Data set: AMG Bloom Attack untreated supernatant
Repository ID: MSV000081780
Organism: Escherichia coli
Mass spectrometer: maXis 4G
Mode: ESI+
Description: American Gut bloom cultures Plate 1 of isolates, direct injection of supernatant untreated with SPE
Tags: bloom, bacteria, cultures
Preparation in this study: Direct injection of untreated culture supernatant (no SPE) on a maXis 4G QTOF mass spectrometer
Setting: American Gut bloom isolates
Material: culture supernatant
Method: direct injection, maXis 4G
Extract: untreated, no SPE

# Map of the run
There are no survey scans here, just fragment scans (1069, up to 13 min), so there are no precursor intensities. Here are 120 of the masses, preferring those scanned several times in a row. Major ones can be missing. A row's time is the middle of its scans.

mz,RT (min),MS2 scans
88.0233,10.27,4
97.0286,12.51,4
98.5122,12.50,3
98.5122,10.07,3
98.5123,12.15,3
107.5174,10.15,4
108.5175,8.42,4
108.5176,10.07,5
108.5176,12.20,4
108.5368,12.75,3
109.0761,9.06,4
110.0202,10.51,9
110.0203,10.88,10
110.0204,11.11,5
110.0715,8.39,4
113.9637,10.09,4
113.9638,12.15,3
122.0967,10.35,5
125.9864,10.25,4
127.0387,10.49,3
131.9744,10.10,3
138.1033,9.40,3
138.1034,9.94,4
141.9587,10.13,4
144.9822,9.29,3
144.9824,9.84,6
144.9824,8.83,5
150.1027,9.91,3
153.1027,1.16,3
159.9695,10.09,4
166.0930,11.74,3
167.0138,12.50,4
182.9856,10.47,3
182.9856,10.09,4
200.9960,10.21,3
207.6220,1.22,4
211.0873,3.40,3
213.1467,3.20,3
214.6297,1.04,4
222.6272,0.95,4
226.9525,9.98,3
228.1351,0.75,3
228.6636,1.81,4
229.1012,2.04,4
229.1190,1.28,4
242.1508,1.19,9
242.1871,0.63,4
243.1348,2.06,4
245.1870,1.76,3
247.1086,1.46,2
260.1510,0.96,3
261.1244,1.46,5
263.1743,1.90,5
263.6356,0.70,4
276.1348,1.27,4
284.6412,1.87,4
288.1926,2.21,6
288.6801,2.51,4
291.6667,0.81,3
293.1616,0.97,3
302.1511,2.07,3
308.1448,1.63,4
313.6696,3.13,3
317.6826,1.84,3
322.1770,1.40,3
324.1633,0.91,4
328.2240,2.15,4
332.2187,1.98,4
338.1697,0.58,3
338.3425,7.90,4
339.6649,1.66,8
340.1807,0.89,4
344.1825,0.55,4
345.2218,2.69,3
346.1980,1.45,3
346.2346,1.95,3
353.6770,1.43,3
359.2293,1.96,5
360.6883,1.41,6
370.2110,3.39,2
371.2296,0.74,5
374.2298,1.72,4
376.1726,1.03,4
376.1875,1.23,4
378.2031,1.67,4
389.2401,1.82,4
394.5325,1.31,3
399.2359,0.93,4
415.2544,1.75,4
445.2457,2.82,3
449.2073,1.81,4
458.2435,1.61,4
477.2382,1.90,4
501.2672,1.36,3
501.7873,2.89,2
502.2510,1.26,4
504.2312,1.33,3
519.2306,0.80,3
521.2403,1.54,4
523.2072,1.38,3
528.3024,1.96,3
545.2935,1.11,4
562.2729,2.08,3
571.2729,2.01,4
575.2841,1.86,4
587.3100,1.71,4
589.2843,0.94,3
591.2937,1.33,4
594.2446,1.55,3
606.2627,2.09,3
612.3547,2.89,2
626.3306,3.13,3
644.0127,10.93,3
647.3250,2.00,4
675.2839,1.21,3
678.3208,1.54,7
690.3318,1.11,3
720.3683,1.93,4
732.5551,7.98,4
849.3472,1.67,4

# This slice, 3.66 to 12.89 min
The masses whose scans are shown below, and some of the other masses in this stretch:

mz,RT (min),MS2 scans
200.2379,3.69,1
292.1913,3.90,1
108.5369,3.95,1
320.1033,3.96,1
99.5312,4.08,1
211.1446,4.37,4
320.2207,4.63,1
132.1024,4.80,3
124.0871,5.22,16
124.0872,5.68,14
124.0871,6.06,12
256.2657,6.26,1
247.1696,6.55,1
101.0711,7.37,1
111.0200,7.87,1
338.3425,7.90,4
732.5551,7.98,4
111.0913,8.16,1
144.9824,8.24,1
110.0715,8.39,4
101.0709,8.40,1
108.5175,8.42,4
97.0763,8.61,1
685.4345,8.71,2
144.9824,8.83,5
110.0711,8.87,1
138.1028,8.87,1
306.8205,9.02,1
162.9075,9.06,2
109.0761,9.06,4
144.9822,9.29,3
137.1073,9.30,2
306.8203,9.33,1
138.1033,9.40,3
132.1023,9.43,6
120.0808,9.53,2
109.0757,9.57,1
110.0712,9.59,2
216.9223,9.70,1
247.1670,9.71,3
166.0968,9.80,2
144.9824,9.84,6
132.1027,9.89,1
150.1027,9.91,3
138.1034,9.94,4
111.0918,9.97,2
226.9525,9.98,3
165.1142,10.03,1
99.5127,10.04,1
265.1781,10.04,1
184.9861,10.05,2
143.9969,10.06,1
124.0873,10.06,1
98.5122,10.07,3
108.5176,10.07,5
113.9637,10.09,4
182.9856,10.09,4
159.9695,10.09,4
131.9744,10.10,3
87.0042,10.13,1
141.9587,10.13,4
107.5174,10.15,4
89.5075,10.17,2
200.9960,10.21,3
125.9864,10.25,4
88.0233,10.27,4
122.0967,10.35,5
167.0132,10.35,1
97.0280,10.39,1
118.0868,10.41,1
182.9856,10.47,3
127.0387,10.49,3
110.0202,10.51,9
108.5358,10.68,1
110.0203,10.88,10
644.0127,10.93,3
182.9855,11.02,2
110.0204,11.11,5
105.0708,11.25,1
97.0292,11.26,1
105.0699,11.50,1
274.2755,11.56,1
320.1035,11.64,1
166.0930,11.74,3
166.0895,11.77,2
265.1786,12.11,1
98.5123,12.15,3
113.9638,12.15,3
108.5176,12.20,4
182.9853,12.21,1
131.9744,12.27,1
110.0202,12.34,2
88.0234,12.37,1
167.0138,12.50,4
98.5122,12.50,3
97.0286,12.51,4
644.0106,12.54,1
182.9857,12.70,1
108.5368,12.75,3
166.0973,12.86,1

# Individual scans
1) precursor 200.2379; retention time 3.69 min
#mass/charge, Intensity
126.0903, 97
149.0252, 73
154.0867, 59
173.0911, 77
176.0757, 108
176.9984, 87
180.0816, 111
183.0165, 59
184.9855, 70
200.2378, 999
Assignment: Ion formula probably C13H30N+.

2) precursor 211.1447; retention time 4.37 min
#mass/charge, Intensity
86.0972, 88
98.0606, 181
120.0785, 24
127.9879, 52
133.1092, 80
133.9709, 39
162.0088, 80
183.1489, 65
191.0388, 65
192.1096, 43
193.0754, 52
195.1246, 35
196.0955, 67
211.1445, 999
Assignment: Peaks explained: 183.1489 C10H19N2O+, 98.0606 C5H8NO+, 86.0972 C5H12N+. Likely formula C11H18N2O2 ([M+H]+, ion C11H19N2O2+). Class: Carboxylic acids and derivatives.
Candidates for C11H18N2O2 [M+H]+, with the chance of each: 0.16 Cyclo(proline-leucine), CC(C)CC1NC(=O)C2CCCN2C1=O; 0.05 CCCCC1NC(=O)C2CCCN2C1=O; 0.79 not listed

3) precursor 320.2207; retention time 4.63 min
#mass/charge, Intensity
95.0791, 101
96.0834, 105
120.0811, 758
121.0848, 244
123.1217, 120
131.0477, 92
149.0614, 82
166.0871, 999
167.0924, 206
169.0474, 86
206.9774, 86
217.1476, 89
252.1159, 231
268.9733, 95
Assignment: Likely formula C19H29NO3 ([M+H]+, ion C19H30NO3+). Class: Carboxylic acids and derivatives. This scan alone may not settle the call.
Candidates for C19H29NO3 [M+H]+, with the chance of each: 0.29 Phe-C10:0, CCCCCCCCCC(=O)NC(Cc1ccccc1)C(=O)O; 0.71 not listed

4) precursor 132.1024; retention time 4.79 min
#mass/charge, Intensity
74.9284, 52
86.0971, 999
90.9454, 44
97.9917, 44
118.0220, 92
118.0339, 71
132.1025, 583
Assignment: Likely formula C6H13NO2 ([M+H]+, ion C6H14NO2+). Class: Carboxylic acids and derivatives.
Candidates for C6H13NO2 [M+H]+, with the chance of each: 0.20 Isoleucine, CCC(C)C(N)C(=O)O; 0.05 Leucine, CC(C)CC(N)C(=O)O; 0.75 not listed

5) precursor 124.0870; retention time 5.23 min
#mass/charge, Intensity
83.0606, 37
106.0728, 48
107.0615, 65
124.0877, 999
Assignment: Assigned product ions: 107.0615 C6H7N2+, 83.0606 C4H7N2+. Ion formula C6H10N3+; adduct and structure open.

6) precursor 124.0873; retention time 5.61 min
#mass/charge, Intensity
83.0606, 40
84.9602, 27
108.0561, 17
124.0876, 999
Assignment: Ion formula C6H10N3+; adduct and structure open.

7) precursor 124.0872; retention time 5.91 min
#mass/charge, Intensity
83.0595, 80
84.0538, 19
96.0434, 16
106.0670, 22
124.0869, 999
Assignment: Ion formula C6H10N3+; adduct and structure open.

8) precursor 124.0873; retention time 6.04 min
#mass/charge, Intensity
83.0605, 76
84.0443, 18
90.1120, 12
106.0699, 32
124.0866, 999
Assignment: Ion formula C6H10N3+; adduct and structure open.

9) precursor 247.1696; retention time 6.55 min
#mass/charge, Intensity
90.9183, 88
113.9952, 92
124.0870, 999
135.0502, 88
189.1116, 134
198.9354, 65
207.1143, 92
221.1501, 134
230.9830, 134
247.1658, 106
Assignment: Ion formula probably C16H23O2+. This scan alone may not settle the call.

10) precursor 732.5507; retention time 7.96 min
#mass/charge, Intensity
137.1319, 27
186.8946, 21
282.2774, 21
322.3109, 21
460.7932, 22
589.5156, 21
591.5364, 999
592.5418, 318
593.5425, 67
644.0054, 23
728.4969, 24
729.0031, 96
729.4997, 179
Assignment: Ion formula C40H79NO8P+; adduct and structure open. Class: Glycerophospholipids. This scan alone may not settle the call.

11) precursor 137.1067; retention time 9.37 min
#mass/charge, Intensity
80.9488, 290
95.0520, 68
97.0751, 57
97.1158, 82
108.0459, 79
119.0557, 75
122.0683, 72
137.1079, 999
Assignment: Ion formula probably C8H13N2+. This scan alone may not settle the call.

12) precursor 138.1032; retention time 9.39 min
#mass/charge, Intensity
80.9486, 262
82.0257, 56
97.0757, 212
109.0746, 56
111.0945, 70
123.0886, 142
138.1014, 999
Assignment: Ion formula probably C7H12N3+.

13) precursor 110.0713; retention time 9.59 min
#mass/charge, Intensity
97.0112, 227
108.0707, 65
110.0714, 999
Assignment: Ion formula probably C5H8N3+. This scan alone may not settle the call.

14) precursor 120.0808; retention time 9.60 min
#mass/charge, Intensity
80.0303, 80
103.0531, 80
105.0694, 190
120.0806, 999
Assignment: Mass differences fit NH3 to 103.0531. Ion formula C8H10N+; adduct and structure open. This scan alone may not settle the call.

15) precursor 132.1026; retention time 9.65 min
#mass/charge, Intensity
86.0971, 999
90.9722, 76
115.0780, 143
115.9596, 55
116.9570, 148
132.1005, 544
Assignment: Mass differences fit CH2O2 to 86.0971. Small ions: 86.0971 C5H12N+. Often a marker: 86.0971 (leucine or isoleucine immonium); isomers are possible. Candidate ion formulas, none certain: C6H14NO2+ 0.71. The first would be C6H13NO2 as [M+H]+.

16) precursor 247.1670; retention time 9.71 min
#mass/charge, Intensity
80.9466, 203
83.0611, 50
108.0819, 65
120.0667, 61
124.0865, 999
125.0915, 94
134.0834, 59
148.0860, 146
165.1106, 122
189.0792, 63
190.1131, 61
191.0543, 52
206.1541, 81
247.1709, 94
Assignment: Ion formula C12H19N6+; adduct and structure open. This scan alone may not settle the call.

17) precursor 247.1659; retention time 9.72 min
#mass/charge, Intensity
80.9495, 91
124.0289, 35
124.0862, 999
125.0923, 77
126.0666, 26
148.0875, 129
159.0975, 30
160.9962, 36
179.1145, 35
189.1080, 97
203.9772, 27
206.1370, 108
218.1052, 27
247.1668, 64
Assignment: Ion formula probably C12H19N6+. This scan alone may not settle the call.

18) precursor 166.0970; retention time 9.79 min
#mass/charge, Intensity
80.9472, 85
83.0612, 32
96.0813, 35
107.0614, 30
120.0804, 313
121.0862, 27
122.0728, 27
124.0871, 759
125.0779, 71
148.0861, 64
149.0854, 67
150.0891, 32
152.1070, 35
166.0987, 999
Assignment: Mass differences fit C2H2O to 124.0871. Fragments: 148.0861 C8H10N3+, 124.0871 C6H10N3+. Likely formula C8H11N3O ([M+H]+, ion C8H12N3O+).

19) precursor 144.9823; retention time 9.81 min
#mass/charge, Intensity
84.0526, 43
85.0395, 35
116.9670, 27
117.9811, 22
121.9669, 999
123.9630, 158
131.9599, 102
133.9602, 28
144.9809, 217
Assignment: Reads as inorganic or metal-containing ion.

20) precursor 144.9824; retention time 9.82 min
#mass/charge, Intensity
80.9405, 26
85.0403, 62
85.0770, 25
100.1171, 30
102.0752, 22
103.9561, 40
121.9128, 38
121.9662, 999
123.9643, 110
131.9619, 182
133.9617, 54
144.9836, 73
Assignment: Reads as inorganic or metal-containing ion.

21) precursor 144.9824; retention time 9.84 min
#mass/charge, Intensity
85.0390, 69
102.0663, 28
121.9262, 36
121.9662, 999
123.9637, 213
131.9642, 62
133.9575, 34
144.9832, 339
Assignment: Reads as inorganic or metal-containing ion.

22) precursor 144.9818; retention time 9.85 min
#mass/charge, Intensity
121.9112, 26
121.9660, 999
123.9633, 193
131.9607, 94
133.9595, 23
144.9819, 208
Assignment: Reads as inorganic or metal-containing ion.

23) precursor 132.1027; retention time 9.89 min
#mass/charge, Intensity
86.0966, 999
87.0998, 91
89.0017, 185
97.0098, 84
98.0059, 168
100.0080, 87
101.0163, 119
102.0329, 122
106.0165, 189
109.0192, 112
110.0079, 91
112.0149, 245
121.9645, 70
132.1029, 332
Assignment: Mass differences fit CH2O2 to 86.0966. Likely formula C6H13NO2 ([M+H]+, ion C6H14NO2+).

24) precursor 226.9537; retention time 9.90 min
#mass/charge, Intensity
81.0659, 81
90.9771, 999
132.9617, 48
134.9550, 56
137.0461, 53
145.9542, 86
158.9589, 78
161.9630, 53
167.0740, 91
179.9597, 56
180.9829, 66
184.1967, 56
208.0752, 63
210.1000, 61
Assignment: Reads as salt cluster ion. This scan alone may not settle the call.

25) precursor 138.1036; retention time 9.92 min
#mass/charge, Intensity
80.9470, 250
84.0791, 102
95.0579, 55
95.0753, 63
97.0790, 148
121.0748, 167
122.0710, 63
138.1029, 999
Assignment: Ion formula probably C7H12N3+. This scan alone may not settle the call.

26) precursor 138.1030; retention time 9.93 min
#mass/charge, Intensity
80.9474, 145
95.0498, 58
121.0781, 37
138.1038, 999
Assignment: Likely formula C7H11N3 ([M+H]+, ion C7H12N3+).

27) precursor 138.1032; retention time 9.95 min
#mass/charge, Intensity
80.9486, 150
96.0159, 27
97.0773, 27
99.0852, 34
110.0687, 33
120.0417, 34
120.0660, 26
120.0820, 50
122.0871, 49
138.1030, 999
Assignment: Ion formula C7H12N3+; adduct and structure open. This scan alone may not settle the call.

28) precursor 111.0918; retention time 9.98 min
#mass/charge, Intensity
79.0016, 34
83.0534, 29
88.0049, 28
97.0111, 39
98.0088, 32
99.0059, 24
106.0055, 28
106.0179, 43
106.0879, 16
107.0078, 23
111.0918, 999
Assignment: Ion formula probably C6H11N2+.

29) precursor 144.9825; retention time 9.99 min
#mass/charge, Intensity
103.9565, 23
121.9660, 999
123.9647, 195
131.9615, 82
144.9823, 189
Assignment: Reads as inorganic or metal-containing ion.

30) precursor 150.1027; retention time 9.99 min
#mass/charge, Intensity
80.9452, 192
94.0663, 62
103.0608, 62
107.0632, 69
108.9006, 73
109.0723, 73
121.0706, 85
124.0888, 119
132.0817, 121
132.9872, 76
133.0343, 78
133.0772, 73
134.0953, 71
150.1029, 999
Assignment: Ion formula probably C8H12N3+.

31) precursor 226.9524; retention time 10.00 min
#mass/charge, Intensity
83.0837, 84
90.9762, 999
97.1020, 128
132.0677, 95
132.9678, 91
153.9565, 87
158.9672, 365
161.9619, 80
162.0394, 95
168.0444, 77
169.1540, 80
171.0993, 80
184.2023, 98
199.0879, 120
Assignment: Reads as salt cluster ion. This scan alone may not settle the call.

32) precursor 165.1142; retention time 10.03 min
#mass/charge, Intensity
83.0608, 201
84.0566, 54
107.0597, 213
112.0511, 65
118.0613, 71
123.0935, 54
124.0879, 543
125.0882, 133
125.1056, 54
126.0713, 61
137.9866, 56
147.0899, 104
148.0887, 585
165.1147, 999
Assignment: Peaks explained: 124.0879 C6H10N3+, 107.0597 C6H7N2+, 83.0608 C4H7N2+. Ion formula probably C8H13N4+.

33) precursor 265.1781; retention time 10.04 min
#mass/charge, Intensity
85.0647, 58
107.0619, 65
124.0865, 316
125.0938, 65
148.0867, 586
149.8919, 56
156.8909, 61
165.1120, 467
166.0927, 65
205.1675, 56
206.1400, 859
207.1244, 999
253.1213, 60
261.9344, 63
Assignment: Small ions: 148.0867 C8H10N3+, 124.0865 C6H10N3+. Candidate ion formulas, none certain: C12H21N6O+ 0.11.

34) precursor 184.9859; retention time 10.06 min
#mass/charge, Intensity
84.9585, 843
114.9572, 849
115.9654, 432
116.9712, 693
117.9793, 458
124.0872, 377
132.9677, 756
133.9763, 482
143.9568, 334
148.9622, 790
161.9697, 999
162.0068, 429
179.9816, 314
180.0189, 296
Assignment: Reads as inorganic or metal-containing ion.

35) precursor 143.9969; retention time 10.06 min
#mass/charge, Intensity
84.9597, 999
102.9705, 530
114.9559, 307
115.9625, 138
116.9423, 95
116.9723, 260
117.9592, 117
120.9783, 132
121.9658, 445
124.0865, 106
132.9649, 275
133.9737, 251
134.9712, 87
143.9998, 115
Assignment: Reads as inorganic or metal-containing ion. This scan alone may not settle the call.

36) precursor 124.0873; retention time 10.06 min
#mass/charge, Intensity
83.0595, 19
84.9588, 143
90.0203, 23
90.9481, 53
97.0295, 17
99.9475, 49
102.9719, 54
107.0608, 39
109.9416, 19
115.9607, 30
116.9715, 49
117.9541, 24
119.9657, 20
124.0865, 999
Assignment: Mass differences fit NH3 to 107.0608. Assigned product ions: 107.0608 C6H7N2+, 83.0595 C4H7N2+. Likely formula C6H9N3 ([M+H]+, ion C6H10N3+).

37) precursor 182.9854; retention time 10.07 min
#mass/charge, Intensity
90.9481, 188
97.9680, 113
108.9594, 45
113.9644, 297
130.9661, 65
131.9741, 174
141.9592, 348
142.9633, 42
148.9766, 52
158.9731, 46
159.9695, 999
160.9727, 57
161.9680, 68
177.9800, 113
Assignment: Reads as inorganic or metal-containing ion.

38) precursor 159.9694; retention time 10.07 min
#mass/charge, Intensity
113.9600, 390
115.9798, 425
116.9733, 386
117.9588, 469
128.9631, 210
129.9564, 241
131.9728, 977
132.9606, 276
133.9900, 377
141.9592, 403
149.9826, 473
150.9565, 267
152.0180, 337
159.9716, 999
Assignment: Mass differences fit H2O to 141.9592, C2H2O to 117.9588, CO2 to 115.9798.

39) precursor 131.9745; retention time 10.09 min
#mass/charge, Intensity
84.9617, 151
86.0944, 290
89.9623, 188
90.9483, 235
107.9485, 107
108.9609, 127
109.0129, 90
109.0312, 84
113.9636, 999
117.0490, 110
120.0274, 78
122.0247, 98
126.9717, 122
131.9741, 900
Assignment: Reads as iron adduct ion (FeC2H6NO2+). This scan alone may not settle the call.

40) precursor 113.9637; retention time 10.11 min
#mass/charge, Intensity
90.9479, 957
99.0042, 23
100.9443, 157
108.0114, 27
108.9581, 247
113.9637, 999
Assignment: Reads as inorganic or metal-containing ion.

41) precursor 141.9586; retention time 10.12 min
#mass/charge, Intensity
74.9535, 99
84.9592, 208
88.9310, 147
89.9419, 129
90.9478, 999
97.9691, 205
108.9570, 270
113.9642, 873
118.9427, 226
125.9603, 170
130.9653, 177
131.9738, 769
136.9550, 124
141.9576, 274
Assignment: Reads as inorganic or metal-containing ion.

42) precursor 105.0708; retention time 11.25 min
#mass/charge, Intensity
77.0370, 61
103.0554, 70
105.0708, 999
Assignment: Ion formula C8H9+; adduct and structure open. This scan alone may not settle the call.

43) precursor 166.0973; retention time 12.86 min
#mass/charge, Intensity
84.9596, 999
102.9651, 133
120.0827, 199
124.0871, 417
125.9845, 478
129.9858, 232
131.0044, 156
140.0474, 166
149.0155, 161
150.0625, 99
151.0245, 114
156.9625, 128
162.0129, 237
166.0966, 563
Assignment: Mass differences fit C2H2O to 124.0871. Ion formula probably C8H12N3O+. This scan alone may not settle the call. Some main peaks are unassigned, so the spectrum may be mixed.

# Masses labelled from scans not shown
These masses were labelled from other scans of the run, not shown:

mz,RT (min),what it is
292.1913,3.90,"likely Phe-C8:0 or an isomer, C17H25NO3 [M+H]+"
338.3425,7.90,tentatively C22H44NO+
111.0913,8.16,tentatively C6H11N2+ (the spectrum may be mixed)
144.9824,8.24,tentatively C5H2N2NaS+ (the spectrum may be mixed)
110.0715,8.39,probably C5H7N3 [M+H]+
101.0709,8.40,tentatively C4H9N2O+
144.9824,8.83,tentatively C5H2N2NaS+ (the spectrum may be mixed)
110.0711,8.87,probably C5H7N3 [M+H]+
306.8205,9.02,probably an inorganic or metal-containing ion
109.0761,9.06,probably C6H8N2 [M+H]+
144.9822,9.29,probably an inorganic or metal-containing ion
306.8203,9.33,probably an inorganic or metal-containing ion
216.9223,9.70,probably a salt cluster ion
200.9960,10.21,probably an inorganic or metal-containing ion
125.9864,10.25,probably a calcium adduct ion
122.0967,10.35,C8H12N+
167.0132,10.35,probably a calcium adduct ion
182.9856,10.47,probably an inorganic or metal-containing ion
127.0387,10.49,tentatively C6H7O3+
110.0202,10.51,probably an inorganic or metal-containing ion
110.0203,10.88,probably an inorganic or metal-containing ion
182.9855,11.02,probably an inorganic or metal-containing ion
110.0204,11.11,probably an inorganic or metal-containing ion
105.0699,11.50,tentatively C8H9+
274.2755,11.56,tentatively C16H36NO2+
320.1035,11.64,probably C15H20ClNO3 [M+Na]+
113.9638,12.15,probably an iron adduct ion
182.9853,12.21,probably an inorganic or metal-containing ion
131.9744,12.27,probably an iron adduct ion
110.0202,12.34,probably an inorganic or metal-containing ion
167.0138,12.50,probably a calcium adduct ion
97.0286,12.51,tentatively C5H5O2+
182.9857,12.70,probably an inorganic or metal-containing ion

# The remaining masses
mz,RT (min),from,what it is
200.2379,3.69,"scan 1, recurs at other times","tentatively C13H30N+ (perhaps background, or a peak's tail)"
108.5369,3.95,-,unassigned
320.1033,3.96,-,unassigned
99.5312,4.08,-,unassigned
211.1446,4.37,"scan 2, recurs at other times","probably C11H18N2O2 [M+H]+ (perhaps background, or a peak's tail)"
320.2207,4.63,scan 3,probably C19H29NO3 [M+H]+
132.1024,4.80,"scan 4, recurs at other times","probably C6H13NO2 [M+H]+ (perhaps background, or a peak's tail)"
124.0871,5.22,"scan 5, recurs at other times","C6H10N3+ (perhaps background, or a peak's tail)"
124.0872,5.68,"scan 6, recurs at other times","C6H10N3+ (perhaps background, or a peak's tail)"
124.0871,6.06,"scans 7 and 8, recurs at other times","C6H10N3+ (perhaps background, or a peak's tail)"
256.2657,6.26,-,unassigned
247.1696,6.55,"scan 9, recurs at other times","tentatively C16H23O2+ (perhaps background, or a peak's tail)"
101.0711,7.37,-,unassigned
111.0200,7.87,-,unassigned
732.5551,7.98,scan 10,probably C40H79NO8P+
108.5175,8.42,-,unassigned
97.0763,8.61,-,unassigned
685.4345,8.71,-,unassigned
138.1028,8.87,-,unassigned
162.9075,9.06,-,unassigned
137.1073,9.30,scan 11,tentatively C8H13N2+
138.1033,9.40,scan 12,tentatively C7H12N3+
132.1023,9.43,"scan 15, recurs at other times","unassigned (perhaps background, or a peak's tail)"
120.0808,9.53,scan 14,probably C8H10N+
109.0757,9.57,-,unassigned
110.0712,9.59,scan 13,tentatively C5H8N3+
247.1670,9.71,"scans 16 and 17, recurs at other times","probably C12H19N6+ (perhaps background, or a peak's tail)"
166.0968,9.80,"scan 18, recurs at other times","probably C8H11N3O [M+H]+ (perhaps background, or a peak's tail)"
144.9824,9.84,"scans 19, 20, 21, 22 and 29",probably an inorganic or metal-containing ion
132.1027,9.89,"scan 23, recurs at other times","probably C6H13NO2 [M+H]+ (perhaps background, or a peak's tail)"
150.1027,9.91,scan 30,tentatively C8H12N3+
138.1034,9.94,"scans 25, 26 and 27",probably C7H11N3 [M+H]+
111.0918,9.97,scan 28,tentatively C6H11N2+
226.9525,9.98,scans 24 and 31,probably a salt cluster ion
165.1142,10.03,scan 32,tentatively C8H13N4+
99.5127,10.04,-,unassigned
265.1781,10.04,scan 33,unassigned
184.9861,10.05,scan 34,probably an inorganic or metal-containing ion
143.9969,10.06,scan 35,probably an inorganic or metal-containing ion
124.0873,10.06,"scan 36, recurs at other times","probably C6H9N3 [M+H]+ (perhaps background, or a peak's tail)"
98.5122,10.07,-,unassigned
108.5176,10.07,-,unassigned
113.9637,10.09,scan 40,probably an inorganic or metal-containing ion
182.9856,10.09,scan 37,probably an inorganic or metal-containing ion
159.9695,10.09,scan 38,unassigned
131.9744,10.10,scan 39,probably an iron adduct ion
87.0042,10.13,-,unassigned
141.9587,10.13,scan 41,probably an inorganic or metal-containing ion
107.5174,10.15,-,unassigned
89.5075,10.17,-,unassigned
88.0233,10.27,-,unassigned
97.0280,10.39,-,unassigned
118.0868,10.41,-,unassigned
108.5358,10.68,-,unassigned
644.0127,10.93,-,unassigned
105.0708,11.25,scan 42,probably C8H9+
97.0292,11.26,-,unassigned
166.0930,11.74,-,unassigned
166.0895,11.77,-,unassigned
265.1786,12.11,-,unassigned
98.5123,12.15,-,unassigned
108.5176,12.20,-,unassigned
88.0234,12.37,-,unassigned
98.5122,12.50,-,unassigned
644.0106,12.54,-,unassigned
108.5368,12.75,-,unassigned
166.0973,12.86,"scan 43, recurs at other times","tentatively C8H12N3O+ (the spectrum may be mixed) (perhaps background, or a peak's tail)"